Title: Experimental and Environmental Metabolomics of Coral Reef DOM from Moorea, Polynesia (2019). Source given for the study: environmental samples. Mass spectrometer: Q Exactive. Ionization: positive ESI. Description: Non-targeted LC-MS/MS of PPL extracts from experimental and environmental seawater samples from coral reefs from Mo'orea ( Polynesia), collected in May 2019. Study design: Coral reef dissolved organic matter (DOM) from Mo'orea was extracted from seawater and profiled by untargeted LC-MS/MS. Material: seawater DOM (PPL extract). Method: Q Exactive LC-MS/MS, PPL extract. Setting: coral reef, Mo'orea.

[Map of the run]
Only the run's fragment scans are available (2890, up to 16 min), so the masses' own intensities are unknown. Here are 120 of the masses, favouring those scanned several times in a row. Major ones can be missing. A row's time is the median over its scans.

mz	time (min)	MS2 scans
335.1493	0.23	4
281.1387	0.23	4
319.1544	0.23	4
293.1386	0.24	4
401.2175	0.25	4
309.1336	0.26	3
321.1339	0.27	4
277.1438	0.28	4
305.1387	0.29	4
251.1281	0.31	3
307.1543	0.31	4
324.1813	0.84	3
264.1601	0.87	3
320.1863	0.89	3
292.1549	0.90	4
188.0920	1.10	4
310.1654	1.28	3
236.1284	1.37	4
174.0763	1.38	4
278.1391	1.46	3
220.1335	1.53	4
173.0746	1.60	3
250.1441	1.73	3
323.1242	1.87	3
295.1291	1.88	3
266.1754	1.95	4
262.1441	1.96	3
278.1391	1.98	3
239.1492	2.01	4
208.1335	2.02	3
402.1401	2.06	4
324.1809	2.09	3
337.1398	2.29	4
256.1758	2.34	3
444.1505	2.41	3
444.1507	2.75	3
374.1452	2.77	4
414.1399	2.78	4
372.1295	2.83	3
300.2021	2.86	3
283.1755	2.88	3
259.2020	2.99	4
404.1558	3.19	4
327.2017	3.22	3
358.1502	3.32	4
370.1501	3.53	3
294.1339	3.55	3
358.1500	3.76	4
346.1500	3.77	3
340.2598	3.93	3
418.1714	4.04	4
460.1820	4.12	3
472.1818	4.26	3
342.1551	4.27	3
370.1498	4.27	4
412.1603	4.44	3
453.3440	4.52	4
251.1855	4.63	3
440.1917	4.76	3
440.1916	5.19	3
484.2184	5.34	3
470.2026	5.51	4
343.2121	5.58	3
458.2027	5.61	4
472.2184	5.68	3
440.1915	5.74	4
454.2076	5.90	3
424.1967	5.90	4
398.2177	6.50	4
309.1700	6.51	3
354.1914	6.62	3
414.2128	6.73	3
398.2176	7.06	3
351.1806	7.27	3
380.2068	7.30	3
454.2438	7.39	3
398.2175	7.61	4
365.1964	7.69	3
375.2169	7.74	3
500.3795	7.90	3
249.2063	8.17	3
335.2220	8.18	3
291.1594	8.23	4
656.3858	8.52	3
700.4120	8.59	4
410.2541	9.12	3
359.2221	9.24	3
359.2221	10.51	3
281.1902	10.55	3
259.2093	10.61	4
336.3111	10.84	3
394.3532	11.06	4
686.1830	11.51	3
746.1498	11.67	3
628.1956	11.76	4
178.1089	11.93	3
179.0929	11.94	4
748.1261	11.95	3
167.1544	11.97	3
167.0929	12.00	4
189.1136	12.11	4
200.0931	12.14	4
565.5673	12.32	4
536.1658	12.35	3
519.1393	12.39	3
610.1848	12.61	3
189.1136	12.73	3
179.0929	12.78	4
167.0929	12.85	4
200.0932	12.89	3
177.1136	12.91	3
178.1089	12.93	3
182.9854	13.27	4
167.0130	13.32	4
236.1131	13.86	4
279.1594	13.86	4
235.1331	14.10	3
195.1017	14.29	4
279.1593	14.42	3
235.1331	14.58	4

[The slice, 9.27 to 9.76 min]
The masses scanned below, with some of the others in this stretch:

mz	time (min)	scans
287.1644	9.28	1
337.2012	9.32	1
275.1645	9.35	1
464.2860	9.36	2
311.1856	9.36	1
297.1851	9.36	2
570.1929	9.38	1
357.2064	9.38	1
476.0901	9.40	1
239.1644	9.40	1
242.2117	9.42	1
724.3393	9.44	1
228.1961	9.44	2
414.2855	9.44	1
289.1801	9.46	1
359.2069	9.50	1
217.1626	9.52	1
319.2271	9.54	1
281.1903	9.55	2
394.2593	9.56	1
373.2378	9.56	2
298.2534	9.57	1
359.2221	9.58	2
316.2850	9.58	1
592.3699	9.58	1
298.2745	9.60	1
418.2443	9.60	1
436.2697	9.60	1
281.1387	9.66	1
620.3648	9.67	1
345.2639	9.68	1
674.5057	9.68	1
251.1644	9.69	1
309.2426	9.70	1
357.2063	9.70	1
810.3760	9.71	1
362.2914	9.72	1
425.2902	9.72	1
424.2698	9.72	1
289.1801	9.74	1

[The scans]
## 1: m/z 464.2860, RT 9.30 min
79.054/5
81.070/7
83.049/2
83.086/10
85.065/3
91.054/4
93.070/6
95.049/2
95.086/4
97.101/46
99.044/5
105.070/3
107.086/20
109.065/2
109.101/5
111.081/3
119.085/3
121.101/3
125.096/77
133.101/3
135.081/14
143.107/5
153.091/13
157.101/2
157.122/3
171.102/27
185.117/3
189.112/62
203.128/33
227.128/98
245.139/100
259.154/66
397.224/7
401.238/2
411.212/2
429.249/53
Likely formula C22H38O9 ([M+NH4]+, ion C22H42NO9+).
Peaks: 79.054: C6H7+ | 81.070: C6H9+ | 83.086: C6H11+ | 93.070: C7H9+ | 97.101: C7H13+ | 99.044: C5H7O2+ | 107.086: C8H11+ | 109.101: C8H13+ | 125.096: C8H13O+ | 135.081: C9H11O+ | 143.107: C8H15O2+ | 153.091: C9H13O2+ | 171.102: C9H15O3+ | 189.112: C9H17O4+ | 203.128: C10H19O4+ | 227.128: C12H19O4+ | 245.139: C12H21O5+ | 259.154: C13H23O5+ | 397.224: C21H33O7+ | 429.249: C22H37O8+ (H2O + NH3 lost)
Structure candidates for C22H38O9 [M+NH4]+, most likely first: COC(=O)CCCCCCCC(=O)OCC(O)COC(=O)CCCCCCCC(=O)O (in silico): 5% | COC(=O)CCCCCCCC(=O)OC(CO)COC(=O)CCCCCCCC(=O)O (in silico): 4% | COC(=O)CCCCCCCC(=O)OCC(CO)OC(=O)CCCCCCCC(=O)O (in silico): 4% | other: 87%

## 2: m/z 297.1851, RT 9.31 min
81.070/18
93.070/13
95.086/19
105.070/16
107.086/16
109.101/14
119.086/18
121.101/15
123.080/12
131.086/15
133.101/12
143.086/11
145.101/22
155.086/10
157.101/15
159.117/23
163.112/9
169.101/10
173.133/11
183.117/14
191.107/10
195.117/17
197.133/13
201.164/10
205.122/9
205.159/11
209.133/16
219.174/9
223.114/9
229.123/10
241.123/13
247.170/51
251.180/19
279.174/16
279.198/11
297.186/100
Ion formula C20H25O2+; adduct and structure open.
Peaks: 81.070: C6H9+ | 93.070: C7H9+ | 95.086: C7H11+ | 105.070: C8H9+ (C12H16O2 lost) | 107.086: C8H11+ (C12H14O2 lost) | 109.101: C8H13+ (C12H12O2 lost) | 119.086: C9H11+ (C11H14O2 lost) | 121.101: C9H13+ (C11H12O2 lost) | 123.080: C8H11O+ (C12H14O lost) | 131.086: C10H11+ (C10H14O2 lost) | 133.101: C10H13+ (C10H12O2 lost) | 143.086: C11H11+ (C9H14O2 lost) | 155.086: C12H11+ (C8H14O2 lost) | 157.101: C12H13+ (C8H12O2 lost) | 159.117: C12H15+ (C8H10O2 lost) | 163.112: C11H15O+ (C9H10O lost) | 169.101: C13H13+ (C7H12O2 lost) | 173.133: C13H17+ (C7H8O2 lost) | 183.117: C14H15+ (C6H10O2 lost) | 191.107: C12H15O2+ (C8H10 lost) | 195.117: C15H15+ (C5H10O2 lost) | 197.133: C15H17+ (C5H8O2 lost) | 201.164: C15H21+ (C5H4O2 lost) | 205.122: C13H17O2+ (C7H8 lost) | 205.159: C14H21O+ (C6H4O lost) | 209.133: C16H17+ (C4H8O2 lost) | 229.123: C15H17O2+ (C5H8 lost) | 241.123: C16H17O2+ (C4H8 lost) | 247.170: C16H23O2+ (C4H2 lost) | 251.180: C19H23+ (CH2O2 lost) | 279.174: C20H23O+ (H2O lost) | 297.186: C20H25O2+ precursor

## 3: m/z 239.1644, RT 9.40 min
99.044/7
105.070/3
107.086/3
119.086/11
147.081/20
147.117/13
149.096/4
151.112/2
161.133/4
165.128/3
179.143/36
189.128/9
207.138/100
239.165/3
Likely formula C14H22O3 ([M+H]+, ion C14H23O3+).
Peaks: 99.044: C5H7O2+ (C9H16O lost) | 119.086: C9H11+ (C5H12O3 lost) | 147.117: C11H15+ (C3H8O3 lost) | 149.096: C10H13O+ (C4H10O2 lost) | 179.143: C12H19O+ (C2H4O2 lost) | 189.128: C13H17O+ | 207.138: C13H19O2+ (CH4O lost) | 239.165: C14H23O3+ precursor

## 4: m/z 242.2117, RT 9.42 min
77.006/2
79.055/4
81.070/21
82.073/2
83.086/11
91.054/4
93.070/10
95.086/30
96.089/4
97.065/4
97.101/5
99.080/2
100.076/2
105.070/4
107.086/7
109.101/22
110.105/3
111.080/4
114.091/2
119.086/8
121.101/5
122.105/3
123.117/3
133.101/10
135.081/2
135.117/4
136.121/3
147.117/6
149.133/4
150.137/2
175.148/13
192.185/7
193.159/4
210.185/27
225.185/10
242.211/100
Ion formula C14H28NO2+; adduct and structure open.
Peaks: 79.055: C6H7+ | 81.070: C6H9+ (C8H19NO2 lost) | 83.086: C6H11+ (C8H17NO2 lost) | 91.054: C7H7+ | 93.070: C7H9+ | 95.086: C7H11+ (C7H17NO2 lost) | 97.065: C6H9O+ (C8H19NO lost) | 97.101: C7H13+ (C7H15NO2 lost) | 99.080: C6H11O+ (C8H17NO lost) | 100.076: C5H10NO+ (C9H18O lost) | 105.070: C8H9+ | 107.086: C8H11+ | 109.101: C8H13+ (C6H15NO2 lost) | 111.080: C7H11O+ (C7H17NO lost) | 114.091: C6H12NO+ (C8H16O lost) | 119.086: C9H11+ | 121.101: C9H13+ | 123.117: C9H15+ (C5H13NO2 lost) | 133.101: C10H13+ | 147.117: C11H15+ | 149.133: C11H17+ | 175.148: C13H19+ | 193.159: C13H21O+ | 210.185: C13H24NO+ (CH4O lost) | 225.185: C14H25O2+ (NH3 lost) | 242.211: C14H28NO2+ precursor

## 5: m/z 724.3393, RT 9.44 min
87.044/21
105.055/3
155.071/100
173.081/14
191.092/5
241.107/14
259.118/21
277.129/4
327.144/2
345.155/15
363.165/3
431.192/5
Likely formula C32H50O17 ([M+NH4]+, ion C32H54NO17+). Class: Carboxylic acids and derivatives.
Peaks: 87.044: C4H7O2+ | 155.071: C8H11O3+ | 173.081: C8H13O4+ | 191.092: C8H15O5+ | 241.107: C12H17O5+ | 259.118: C12H19O6+ | 277.129: C12H21O7+ | 345.155: C16H25O8+ | 431.192: C20H31O10+
Structure candidates for C32H50O17 [M+NH4]+, most likely first: CC(O)CC(=O)OC(C)CC(=O)OC(C)CC(=O)OC(C)CC(=O)OC(C)CC(=O)OC(C)CC(=O)OC(C)CC(=O)OC(C)CC(=O)O (in silico): 24% | other: 76%

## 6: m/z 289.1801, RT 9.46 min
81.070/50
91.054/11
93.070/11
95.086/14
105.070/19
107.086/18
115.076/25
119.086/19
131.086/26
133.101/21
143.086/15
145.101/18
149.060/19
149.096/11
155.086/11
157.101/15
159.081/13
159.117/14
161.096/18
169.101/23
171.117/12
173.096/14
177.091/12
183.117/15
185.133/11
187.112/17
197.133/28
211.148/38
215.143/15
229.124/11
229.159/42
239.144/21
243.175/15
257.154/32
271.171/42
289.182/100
Ion formula C18H25O3+; adduct and structure open.
Peaks: 81.070: C6H9+ | 91.054: C7H7+ (C11H18O3 lost) | 93.070: C7H9+ (C11H16O3 lost) | 95.086: C7H11+ (C11H14O3 lost) | 105.070: C8H9+ (C10H16O3 lost) | 107.086: C8H11+ (C10H14O3 lost) | 115.076: C6H11O2+ (C12H14O lost) | 119.086: C9H11+ (C9H14O3 lost) | 131.086: C10H11+ (C8H14O3 lost) | 133.101: C10H13+ (C8H12O3 lost) | 143.086: C11H11+ (C7H14O3 lost) | 149.060: C9H9O2+ (C9H16O lost) | 149.096: C10H13O+ (C8H12O2 lost) | 155.086: C12H11+ (C6H14O3 lost) | 157.101: C12H13+ (C6H12O3 lost) | 159.081: C11H11O+ (C7H14O2 lost) | 159.117: C12H15+ (C6H10O3 lost) | 161.096: C11H13O+ (C7H12O2 lost) | 169.101: C13H13+ (C5H12O3 lost) | 171.117: C13H15+ (C5H10O3 lost) | 173.096: C12H13O+ (C6H12O2 lost) | 177.091: C11H13O2+ (C7H12O lost) | 183.117: C14H15+ (C4H10O3 lost) | 185.133: C14H17+ (C4H8O3 lost) | 187.112: C13H15O+ (C5H10O2 lost) | 197.133: C15H17+ (C3H8O3 lost) | 211.148: C16H19+ (C2H6O3 lost) | 215.143: C15H19O+ (C3H6O2 lost) | 229.159: C16H21O+ (C2H4O2 lost) | 239.144: C17H19O+ | 243.175: C17H23O+ (CH2O2 lost) | 257.154: C17H21O2+ (CH4O lost) | 289.182: C18H25O3+ precursor

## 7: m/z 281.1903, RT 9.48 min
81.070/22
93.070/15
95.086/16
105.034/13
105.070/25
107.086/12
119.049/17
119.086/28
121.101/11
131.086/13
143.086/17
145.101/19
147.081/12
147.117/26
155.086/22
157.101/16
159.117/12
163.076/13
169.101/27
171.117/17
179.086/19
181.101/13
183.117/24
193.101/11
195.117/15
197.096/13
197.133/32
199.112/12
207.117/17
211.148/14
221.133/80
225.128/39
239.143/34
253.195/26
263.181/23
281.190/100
Ion formula C20H25O+; adduct and structure open.
Peaks: 81.070: C6H9+ | 93.070: C7H9+ (C13H16O lost) | 95.086: C7H11+ (C13H14O lost) | 105.034: C7H5O+ (C13H20 lost) | 105.070: C8H9+ (C12H16O lost) | 107.086: C8H11+ (C12H14O lost) | 119.049: C8H7O+ (C12H18 lost) | 119.086: C9H11+ (C11H14O lost) | 121.101: C9H13+ (C11H12O lost) | 131.086: C10H11+ (C10H14O lost) | 143.086: C11H11+ (C9H14O lost) | 147.081: C10H11O+ (C10H14 lost) | 147.117: C11H15+ (C9H10O lost) | 155.086: C12H11+ (C8H14O lost) | 157.101: C12H13+ (C8H12O lost) | 159.117: C12H15+ (C8H10O lost) | 169.101: C13H13+ (C7H12O lost) | 171.117: C13H15+ (C7H10O lost) | 179.086: C14H11+ (C6H14O lost) | 181.101: C14H13+ (C6H12O lost) | 183.117: C14H15+ (C6H10O lost) | 193.101: C15H13+ (C5H12O lost) | 195.117: C15H15+ (C5H10O lost) | 197.096: C14H13O+ (C6H12 lost) | 197.133: C15H17+ (C5H8O lost) | 199.112: C14H15O+ (C6H10 lost) | 207.117: C16H15+ (C4H10O lost) | 211.148: C16H19+ (C4H6O lost) | 221.133: C17H17+ (C3H8O lost) | 225.128: C16H17O+ (C4H8 lost) | 239.143: C17H19O+ (C3H6 lost) | 253.195: C19H25+ (CO lost) | 281.190: C20H25O+ precursor

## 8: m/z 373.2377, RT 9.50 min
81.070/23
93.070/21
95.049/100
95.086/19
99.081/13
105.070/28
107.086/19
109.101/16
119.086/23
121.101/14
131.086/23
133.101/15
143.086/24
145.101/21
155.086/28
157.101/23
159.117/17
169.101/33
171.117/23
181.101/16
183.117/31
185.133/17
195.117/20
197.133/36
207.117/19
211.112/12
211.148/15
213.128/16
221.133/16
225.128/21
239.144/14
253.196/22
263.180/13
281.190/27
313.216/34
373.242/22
Ion formula C23H33O4+; adduct and structure open.
Peaks: 81.070: C6H9+ | 93.070: C7H9+ | 95.049: C6H7O+ | 95.086: C7H11+ | 99.081: C6H11O+ | 105.070: C8H9+ | 107.086: C8H11+ | 109.101: C8H13+ | 119.086: C9H11+ | 121.101: C9H13+ | 131.086: C10H11+ | 133.101: C10H13+ | 143.086: C11H11+ | 155.086: C12H11+ | 157.101: C12H13+ | 159.117: C12H15+ | 169.101: C13H13+ | 171.117: C13H15+ | 181.101: C14H13+ (C9H20O4 lost) | 183.117: C14H15+ (C9H18O4 lost) | 185.133: C14H17+ (C9H16O4 lost) | 195.117: C15H15+ (C8H18O4 lost) | 197.133: C15H17+ (C8H16O4 lost) | 211.112: C15H15O+ (C8H18O3 lost) | 211.148: C16H19+ (C7H14O4 lost) | 213.128: C15H17O+ (C8H16O3 lost) | 225.128: C16H17O+ (C7H16O3 lost) | 239.144: C17H19O+ (C6H14O3 lost) | 253.196: C19H25+ (C4H8O4 lost) | 263.180: C20H23+ | 281.190: C20H25O+ (C3H8O3 lost) | 313.216: C21H29O2+ (C2H4O2 lost) | 373.242: C23H33O4+ precursor

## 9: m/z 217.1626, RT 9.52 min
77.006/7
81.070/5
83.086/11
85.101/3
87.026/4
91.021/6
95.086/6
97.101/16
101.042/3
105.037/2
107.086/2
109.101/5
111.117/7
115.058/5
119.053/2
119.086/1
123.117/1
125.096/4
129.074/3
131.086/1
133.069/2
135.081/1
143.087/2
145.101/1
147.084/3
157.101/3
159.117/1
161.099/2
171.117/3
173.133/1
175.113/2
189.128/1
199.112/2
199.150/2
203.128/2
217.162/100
Likely formula C12H24OS ([M+H]+, ion C12H25OS+).
Peaks: 77.006: C2H5OS+ (C10H20 lost) | 81.070: C6H9+ | 83.086: C6H11+ (C6H14OS lost) | 85.101: C6H13+ (C6H12OS lost) | 87.026: C4H7S+ (C8H18O lost) | 91.021: C3H7OS+ (C9H18 lost) | 95.086: C7H11+ | 97.101: C7H13+ (C5H12OS lost) | 101.042: C5H9S+ (C7H16O lost) | 105.037: C4H9OS+ (C8H16 lost) | 107.086: C8H11+ | 109.101: C8H13+ | 111.117: C8H15+ (C4H10OS lost) | 115.058: C6H11S+ (C6H14O lost) | 119.053: C5H11OS+ (C7H14 lost) | 123.117: C9H15+ | 125.096: C8H13O+ | 129.074: C7H13S+ (C5H12O lost) | 133.069: C6H13OS+ (C6H12 lost) | 147.084: C7H15OS+ (C5H10 lost) | 161.099: C8H17OS+ (C4H8 lost) | 217.162: C12H25OS+ precursor

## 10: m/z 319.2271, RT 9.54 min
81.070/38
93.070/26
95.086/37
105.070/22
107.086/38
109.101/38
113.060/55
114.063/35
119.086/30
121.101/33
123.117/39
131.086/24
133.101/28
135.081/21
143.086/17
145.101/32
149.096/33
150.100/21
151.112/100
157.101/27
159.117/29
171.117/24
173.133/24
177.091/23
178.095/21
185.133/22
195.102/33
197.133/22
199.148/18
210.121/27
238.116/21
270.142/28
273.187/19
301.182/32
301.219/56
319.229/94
Ion formula C20H31O3+; adduct and structure open.
Peaks: 81.070: C6H9+ | 93.070: C7H9+ | 95.086: C7H11+ | 105.070: C8H9+ | 107.086: C8H11+ | 109.101: C8H13+ | 113.060: C6H9O2+ | 119.086: C9H11+ | 121.101: C9H13+ (C11H18O3 lost) | 123.117: C9H15+ (C11H16O3 lost) | 131.086: C10H11+ (C10H20O3 lost) | 133.101: C10H13+ (C10H18O3 lost) | 135.081: C9H11O+ (C11H20O2 lost) | 143.086: C11H11+ (C9H20O3 lost) | 149.096: C10H13O+ (C10H18O2 lost) | 151.112: C10H15O+ (C10H16O2 lost) | 157.101: C12H13+ (C8H18O3 lost) | 159.117: C12H15+ (C8H16O3 lost) | 171.117: C13H15+ (C7H16O3 lost) | 173.133: C13H17+ (C7H14O3 lost) | 177.091: C11H13O2+ (C9H18O lost) | 185.133: C14H17+ (C6H14O3 lost) | 195.102: C11H15O3+ (C9H16 lost) | 199.148: C15H19+ (C5H12O3 lost) | 319.229: C20H31O3+ precursor

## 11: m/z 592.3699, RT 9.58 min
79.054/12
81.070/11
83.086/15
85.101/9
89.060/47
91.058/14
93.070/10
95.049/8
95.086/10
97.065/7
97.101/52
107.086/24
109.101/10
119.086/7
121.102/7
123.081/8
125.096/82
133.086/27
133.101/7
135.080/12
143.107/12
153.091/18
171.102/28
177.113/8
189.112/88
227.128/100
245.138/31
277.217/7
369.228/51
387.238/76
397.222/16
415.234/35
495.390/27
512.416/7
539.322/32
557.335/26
Likely formula C29H50O11 ([M+NH4]+, ion C29H54NO11+).
Peaks: 79.054: C6H7+ | 81.070: C6H9+ | 83.086: C6H11+ | 85.101: C6H13+ | 89.060: C4H9O2+ | 93.070: C7H9+ | 95.049: C6H7O+ | 95.086: C7H11+ | 97.065: C6H9O+ | 97.101: C7H13+ | 107.086: C8H11+ | 109.101: C8H13+ | 119.086: C9H11+ | 121.102: C9H13+ | 123.081: C8H11O+ | 125.096: C8H13O+ | 133.086: C6H13O3+ | 133.101: C10H13+ | 135.080: C9H11O+ | 143.107: C8H15O2+ | 153.091: C9H13O2+ | 171.102: C9H15O3+ | 177.113: C8H17O4+ | 189.112: C9H17O4+ | 227.128: C12H19O4+ | 245.138: C12H21O5+ | 277.217: C18H29O2+ | 369.228: C20H33O6+ | 387.238: C20H35O7+ | 415.234: C21H35O8+ (C8H19NO3 lost) | 539.322: C29H47O9+ (2 H2O + NH3 lost)

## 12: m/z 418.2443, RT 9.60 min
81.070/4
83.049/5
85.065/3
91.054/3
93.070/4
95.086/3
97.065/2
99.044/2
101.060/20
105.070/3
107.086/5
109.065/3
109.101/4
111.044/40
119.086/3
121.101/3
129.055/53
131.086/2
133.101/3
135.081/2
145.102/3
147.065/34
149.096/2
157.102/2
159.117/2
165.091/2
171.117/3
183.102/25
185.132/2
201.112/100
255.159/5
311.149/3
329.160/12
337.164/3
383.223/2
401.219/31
Ion formula C20H36NO8+; adduct and structure open.
Peaks: 81.070: C6H9+ | 83.049: C5H7O+ | 101.060: C5H9O2+ | 107.086: C8H11+ | 109.101: C8H13+ | 111.044: C6H7O2+ | 129.055: C6H9O3+ | 147.065: C6H11O4+ | 183.102: C10H15O3+ | 201.112: C10H17O4+ | 255.159: C14H23O4+ (C6H13NO4 lost) | 329.160: C16H25O7+ (C4H11NO lost) | 401.219: C20H33O8+ (NH3 lost)

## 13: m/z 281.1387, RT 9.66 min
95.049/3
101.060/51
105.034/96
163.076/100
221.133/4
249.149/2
Likely formula C15H20O5 ([M+H]+, ion C15H21O5+).
Peaks: 101.060: C5H9O2+ (C10H12O3 lost) | 105.034: C7H5O+ (C8H16O4 lost) | 163.076: C10H11O2+ (C5H10O3 lost)

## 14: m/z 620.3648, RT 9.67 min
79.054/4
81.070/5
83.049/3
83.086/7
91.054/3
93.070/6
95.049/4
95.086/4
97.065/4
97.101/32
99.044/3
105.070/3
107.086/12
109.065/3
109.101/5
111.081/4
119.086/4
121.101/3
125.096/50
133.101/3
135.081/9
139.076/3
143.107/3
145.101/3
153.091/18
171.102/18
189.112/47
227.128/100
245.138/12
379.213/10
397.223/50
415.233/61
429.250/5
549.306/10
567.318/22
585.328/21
Best ion formula, uncertain: C30H54NO12+.
Peaks: 79.054: C6H7+ | 81.070: C6H9+ | 83.086: C6H11+ | 93.070: C7H9+ | 95.086: C7H11+ | 97.101: C7H13+ | 107.086: C8H11+ | 109.101: C8H13+ | 111.081: C7H11O+ | 119.086: C9H11+ | 125.096: C8H13O+ | 135.081: C9H11O+ | 153.091: C9H13O2+ | 171.102: C9H15O3+ | 189.112: C9H17O4+ | 227.128: C12H19O4+ | 245.138: C12H21O5+ | 397.223: C21H33O7+ | 415.233: C21H35O8+ | 429.250: C22H37O8+ (C8H17NO4 lost) | 549.306: C30H45O9+ | 567.318: C30H47O10+ (2 H2O + NH3 lost) | 585.328: C30H49O11+ (H2O + NH3 lost)

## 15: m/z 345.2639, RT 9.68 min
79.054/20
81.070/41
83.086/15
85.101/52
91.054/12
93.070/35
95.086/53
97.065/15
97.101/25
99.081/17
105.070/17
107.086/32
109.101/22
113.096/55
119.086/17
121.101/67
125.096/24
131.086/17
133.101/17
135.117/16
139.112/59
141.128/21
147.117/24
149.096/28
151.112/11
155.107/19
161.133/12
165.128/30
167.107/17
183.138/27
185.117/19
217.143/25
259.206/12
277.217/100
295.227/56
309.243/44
A weak lead: FA 18:1;O3 methyl ester, C19H36O5, [M+H]+.
Peaks: 79.054: C6H7+ | 81.070: C6H9+ | 83.086: C6H11+ | 85.101: C6H13+ | 91.054: C7H7+ | 93.070: C7H9+ | 95.086: C7H11+ | 97.065: C6H9O+ | 97.101: C7H13+ | 99.081: C6H11O+ | 105.070: C8H9+ | 107.086: C8H11+ | 109.101: C8H13+ | 113.096: C7H13O+ | 119.086: C9H11+ | 121.101: C9H13+ | 125.096: C8H13O+ | 131.086: C10H11+ | 133.101: C10H13+ | 135.117: C10H15+ | 139.112: C9H15O+ | 141.128: C9H17O+ | 147.117: C11H15+ | 149.096: C10H13O+ | 151.112: C10H15O+ | 155.107: C9H15O2+ (C10H22O3 lost) | 161.133: C12H17+ | 165.128: C11H17O+ | 167.107: C10H15O2+ | 183.138: C11H19O2+ (C8H18O3 lost) | 185.117: C10H17O3+ (C9H20O2 lost) | 217.143: C11H21O4+ (C8H16O lost) | 259.206: C18H27O+ | 277.217: C18H29O2+ | 295.227: C18H31O3+ | 309.243: C19H33O3+ (2 H2O lost)

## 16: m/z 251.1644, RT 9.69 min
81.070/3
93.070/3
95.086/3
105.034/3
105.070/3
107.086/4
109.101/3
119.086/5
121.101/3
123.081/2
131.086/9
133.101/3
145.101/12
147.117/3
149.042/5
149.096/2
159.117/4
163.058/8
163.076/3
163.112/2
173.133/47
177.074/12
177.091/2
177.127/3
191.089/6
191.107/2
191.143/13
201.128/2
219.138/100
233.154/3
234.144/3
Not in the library, but it fragments like Methyl jasmonate (CCC=CCC1C(=O)CCC1CC(=O)OC) offset by +26.0157 = +C2H2. Likely C15H22O3, observed as [M+H]+. The link is tentative.
Peaks: 81.070: C6H9+ (C9H14O3 lost) | 93.070: C7H9+ (C8H14O3 lost) | 95.086: C7H11+ (C8H12O3 lost) | 105.070: C8H9+ (C7H14O3 lost) | 107.086: C8H11+ (C7H12O3 lost) | 109.101: C8H13+ (C7H10O3 lost) | 119.086: C9H11+ (C6H12O3 lost) | 121.101: C9H13+ (C6H10O3 lost) | 123.081: C8H11O+ (C7H12O2 lost) | 131.086: C10H11+ (C5H12O3 lost) | 133.101: C10H13+ (C5H10O3 lost) | 147.117: C11H15+ (C4H8O3 lost) | 149.096: C10H13O+ (C5H10O2 lost) | 159.117: C12H15+ (C3H8O3 lost) | 163.076: C10H11O2+ (C5H12O lost) | 173.133: C13H17+ (C2H6O3 lost) | 177.091: C11H13O2+ (C4H10O lost) | 177.127: C12H17O+ (C3H6O2 lost) | 191.107: C12H15O2+ (C3H8O lost) | 191.143: C13H19O+ (C2H4O2 lost) | 201.128: C14H17O+ | 219.138: C14H19O2+ (CH4O lost) | 233.154: C15H21O2+ (H2O lost)

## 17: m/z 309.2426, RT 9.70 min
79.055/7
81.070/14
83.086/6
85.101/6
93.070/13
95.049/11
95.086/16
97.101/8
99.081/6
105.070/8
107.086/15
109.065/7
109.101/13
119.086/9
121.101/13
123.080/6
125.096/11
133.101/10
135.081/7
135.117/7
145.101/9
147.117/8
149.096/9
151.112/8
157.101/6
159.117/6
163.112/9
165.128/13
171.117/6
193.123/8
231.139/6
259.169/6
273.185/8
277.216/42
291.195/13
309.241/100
Comes out with scan 15, and the two masses fit one molecule, C19H36O5, as [M+H]+ there and [M+H-2H2O]+ here. The ion is then C19H33O3+.
Peaks: 79.055: C6H7+ | 81.070: C6H9+ | 83.086: C6H11+ | 85.101: C6H13+ | 93.070: C7H9+ | 95.049: C6H7O+ | 95.086: C7H11+ | 97.101: C7H13+ | 99.081: C6H11O+ | 105.070: C8H9+ | 107.086: C8H11+ | 109.065: C7H9O+ | 109.101: C8H13+ | 119.086: C9H11+ (C10H22O3 lost) | 121.101: C9H13+ (C10H20O3 lost) | 123.080: C8H11O+ (C11H22O2 lost) | 125.096: C8H13O+ (C11H20O2 lost) | 133.101: C10H13+ (C9H20O3 lost) | 135.081: C9H11O+ (C10H22O2 lost) | 135.117: C10H15+ (C9H18O3 lost) | 147.117: C11H15+ (C8H18O3 lost) | 149.096: C10H13O+ (C9H20O2 lost) | 151.112: C10H15O+ (C9H18O2 lost) | 157.101: C12H13+ | 159.117: C12H15+ | 163.112: C11H15O+ (C8H18O2 lost) | 165.128: C11H17O+ (C8H16O2 lost) | 193.123: C12H17O2+ (C7H16O lost) | 277.216: C18H29O2+ (CH4O lost) | 309.241: C19H33O3+ precursor

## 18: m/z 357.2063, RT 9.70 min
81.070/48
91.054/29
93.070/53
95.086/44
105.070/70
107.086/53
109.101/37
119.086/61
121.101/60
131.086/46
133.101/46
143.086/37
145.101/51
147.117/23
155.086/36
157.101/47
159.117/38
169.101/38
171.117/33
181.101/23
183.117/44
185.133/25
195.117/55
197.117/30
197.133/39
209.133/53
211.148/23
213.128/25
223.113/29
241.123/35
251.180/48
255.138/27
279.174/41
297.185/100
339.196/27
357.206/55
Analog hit: Iloprost | CC#CCC(C)C(O)C=CC1C(O)CC2CC(=CCCCC(=O)O)CC21 | [M+H-H2O]+ | delta +13.9793 | +O -H2. That gives C22H29O4+. Treat the relationship as a lead only.
Peaks: 81.070: C6H9+ | 91.054: C7H7+ | 93.070: C7H9+ | 95.086: C7H11+ | 105.070: C8H9+ | 107.086: C8H11+ | 109.101: C8H13+ | 119.086: C9H11+ | 121.101: C9H13+ | 131.086: C10H11+ | 133.101: C10H13+ | 143.086: C11H11+ | 147.117: C11H15+ | 155.086: C12H11+ | 157.101: C12H13+ | 159.117: C12H15+ (C10H14O4 lost) | 169.101: C13H13+ (C9H16O4 lost) | 171.117: C13H15+ (C9H14O4 lost) | 181.101: C14H13+ (C8H16O4 lost) | 183.117: C14H15+ (C8H14O4 lost) | 185.133: C14H17+ (C8H12O4 lost) | 195.117: C15H15+ (C7H14O4 lost) | 197.133: C15H17+ (C7H12O4 lost) | 209.133: C16H17+ (C6H12O4 lost) | 211.148: C16H19+ (C6H10O4 lost) | 213.128: C15H17O+ (C7H12O3 lost) | 223.113: C16H15O+ (C6H14O3 lost) | 339.196: C22H27O3+ (H2O lost) | 357.206: C22H29O4+ precursor

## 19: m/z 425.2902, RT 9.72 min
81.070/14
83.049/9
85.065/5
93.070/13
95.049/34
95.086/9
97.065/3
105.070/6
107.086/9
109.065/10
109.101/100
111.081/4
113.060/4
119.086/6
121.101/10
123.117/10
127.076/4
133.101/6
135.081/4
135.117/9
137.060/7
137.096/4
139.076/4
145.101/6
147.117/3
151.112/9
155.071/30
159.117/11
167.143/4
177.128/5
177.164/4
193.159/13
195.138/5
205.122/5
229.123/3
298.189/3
Ion formula C24H41O6+; adduct and structure open.
Peaks: 81.070: C6H9+ | 83.049: C5H7O+ | 85.065: C5H9O+ | 93.070: C7H9+ | 95.049: C6H7O+ | 95.086: C7H11+ | 105.070: C8H9+ | 107.086: C8H11+ | 109.065: C7H9O+ | 109.101: C8H13+ | 119.086: C9H11+ | 121.101: C9H13+ | 123.117: C9H15+ | 133.101: C10H13+ | 135.117: C10H15+ | 137.060: C8H9O2+ | 151.112: C10H15O+ | 155.071: C8H11O3+ | 159.117: C12H15+ | 177.128: C12H17O+ | 177.164: C13H21+ | 193.159: C13H21O+ | 195.138: C12H19O2+ | 205.122: C13H17O2+

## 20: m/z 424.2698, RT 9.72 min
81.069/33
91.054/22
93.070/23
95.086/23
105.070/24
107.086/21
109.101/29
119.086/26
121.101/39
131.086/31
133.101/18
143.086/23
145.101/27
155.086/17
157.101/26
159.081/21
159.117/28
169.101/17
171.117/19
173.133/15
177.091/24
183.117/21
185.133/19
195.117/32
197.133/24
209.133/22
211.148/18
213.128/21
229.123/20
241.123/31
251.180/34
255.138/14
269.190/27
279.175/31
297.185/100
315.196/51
Likely formula C23H34O6 ([M+NH4]+, ion C23H38NO6+).
Peaks: 81.069: C6H9+ | 91.054: C7H7+ | 93.070: C7H9+ | 95.086: C7H11+ | 105.070: C8H9+ | 107.086: C8H11+ | 109.101: C8H13+ | 119.086: C9H11+ | 121.101: C9H13+ | 131.086: C10H11+ | 133.101: C10H13+ | 143.086: C11H11+ | 155.086: C12H11+ | 157.101: C12H13+ | 159.081: C11H11O+ | 159.117: C12H15+ | 169.101: C13H13+ | 171.117: C13H15+ | 173.133: C13H17+ | 177.091: C11H13O2+ | 183.117: C14H15+ | 185.133: C14H17+ | 195.117: C15H15+ | 197.133: C15H17+ | 209.133: C16H17+ | 211.148: C16H19+ | 213.128: C15H17O+ | 229.123: C15H17O2+ | 279.175: C20H23O+ | 297.185: C20H25O2+ | 315.196: C20H27O3+

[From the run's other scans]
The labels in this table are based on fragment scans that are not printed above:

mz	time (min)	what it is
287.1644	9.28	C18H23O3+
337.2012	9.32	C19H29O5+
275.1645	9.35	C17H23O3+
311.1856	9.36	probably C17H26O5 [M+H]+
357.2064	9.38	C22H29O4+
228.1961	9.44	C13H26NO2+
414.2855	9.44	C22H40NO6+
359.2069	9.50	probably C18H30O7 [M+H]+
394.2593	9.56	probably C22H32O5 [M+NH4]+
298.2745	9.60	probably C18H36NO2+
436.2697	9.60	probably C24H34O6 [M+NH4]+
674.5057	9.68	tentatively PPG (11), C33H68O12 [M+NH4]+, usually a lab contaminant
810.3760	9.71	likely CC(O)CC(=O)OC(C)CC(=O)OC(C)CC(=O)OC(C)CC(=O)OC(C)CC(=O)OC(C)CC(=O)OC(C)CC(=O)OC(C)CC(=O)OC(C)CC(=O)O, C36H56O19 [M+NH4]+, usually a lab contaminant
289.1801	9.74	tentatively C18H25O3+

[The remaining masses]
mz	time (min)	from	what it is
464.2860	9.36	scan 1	probably C22H38O9 [M+NH4]+
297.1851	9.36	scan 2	C20H25O2+
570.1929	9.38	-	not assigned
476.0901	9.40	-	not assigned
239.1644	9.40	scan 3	probably C14H22O3 [M+H]+
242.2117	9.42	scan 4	C14H28NO2+
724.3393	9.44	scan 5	probably C32H50O17 [M+NH4]+
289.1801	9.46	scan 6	C18H25O3+
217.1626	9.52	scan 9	probably C12H24OS [M+H]+
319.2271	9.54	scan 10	C20H31O3+
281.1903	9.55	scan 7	C20H25O+
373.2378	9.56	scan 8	C23H33O4+
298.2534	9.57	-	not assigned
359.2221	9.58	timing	probably [M+H-H2O]+ of the molecule that gives 394.2593 (C22H32O5)
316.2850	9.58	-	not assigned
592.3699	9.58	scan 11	probably C29H50O11 [M+NH4]+
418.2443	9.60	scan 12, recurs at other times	C20H36NO8+ (perhaps background, or a peak's tail)
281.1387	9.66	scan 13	probably C15H20O5 [M+H]+
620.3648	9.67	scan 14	tentatively C30H54NO12+
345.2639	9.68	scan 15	tentatively FA 18:1;O3 methyl ester, C19H36O5 [M+H]+
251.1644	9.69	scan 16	probably C15H22O3 [M+H]+
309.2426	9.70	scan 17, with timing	probably [M+H-2H2O]+ of the molecule that gives 345.2639 (tentatively FA 18:1;O3 methyl ester)
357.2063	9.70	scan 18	C22H29O4+
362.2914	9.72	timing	probably [M+NH4]+ of the molecule that gives 345.2639 (tentatively FA 18:1;O3 methyl ester)
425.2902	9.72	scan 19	C24H41O6+
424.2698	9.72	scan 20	probably C23H34O6 [M+NH4]+

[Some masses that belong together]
- At 9.56 min, 2 masses probably come from one molecule, C22H32O5: 394.2593 [M+NH4]+ and 359.2221 [M+H-H2O]+.
- At 9.68 min, 3 masses probably come from one molecule, tentatively FA 18:1;O3 methyl ester (C19H36O5): 345.2639 [M+H]+, 362.2914 [M+NH4]+ and 309.2426 [M+H-2H2O]+.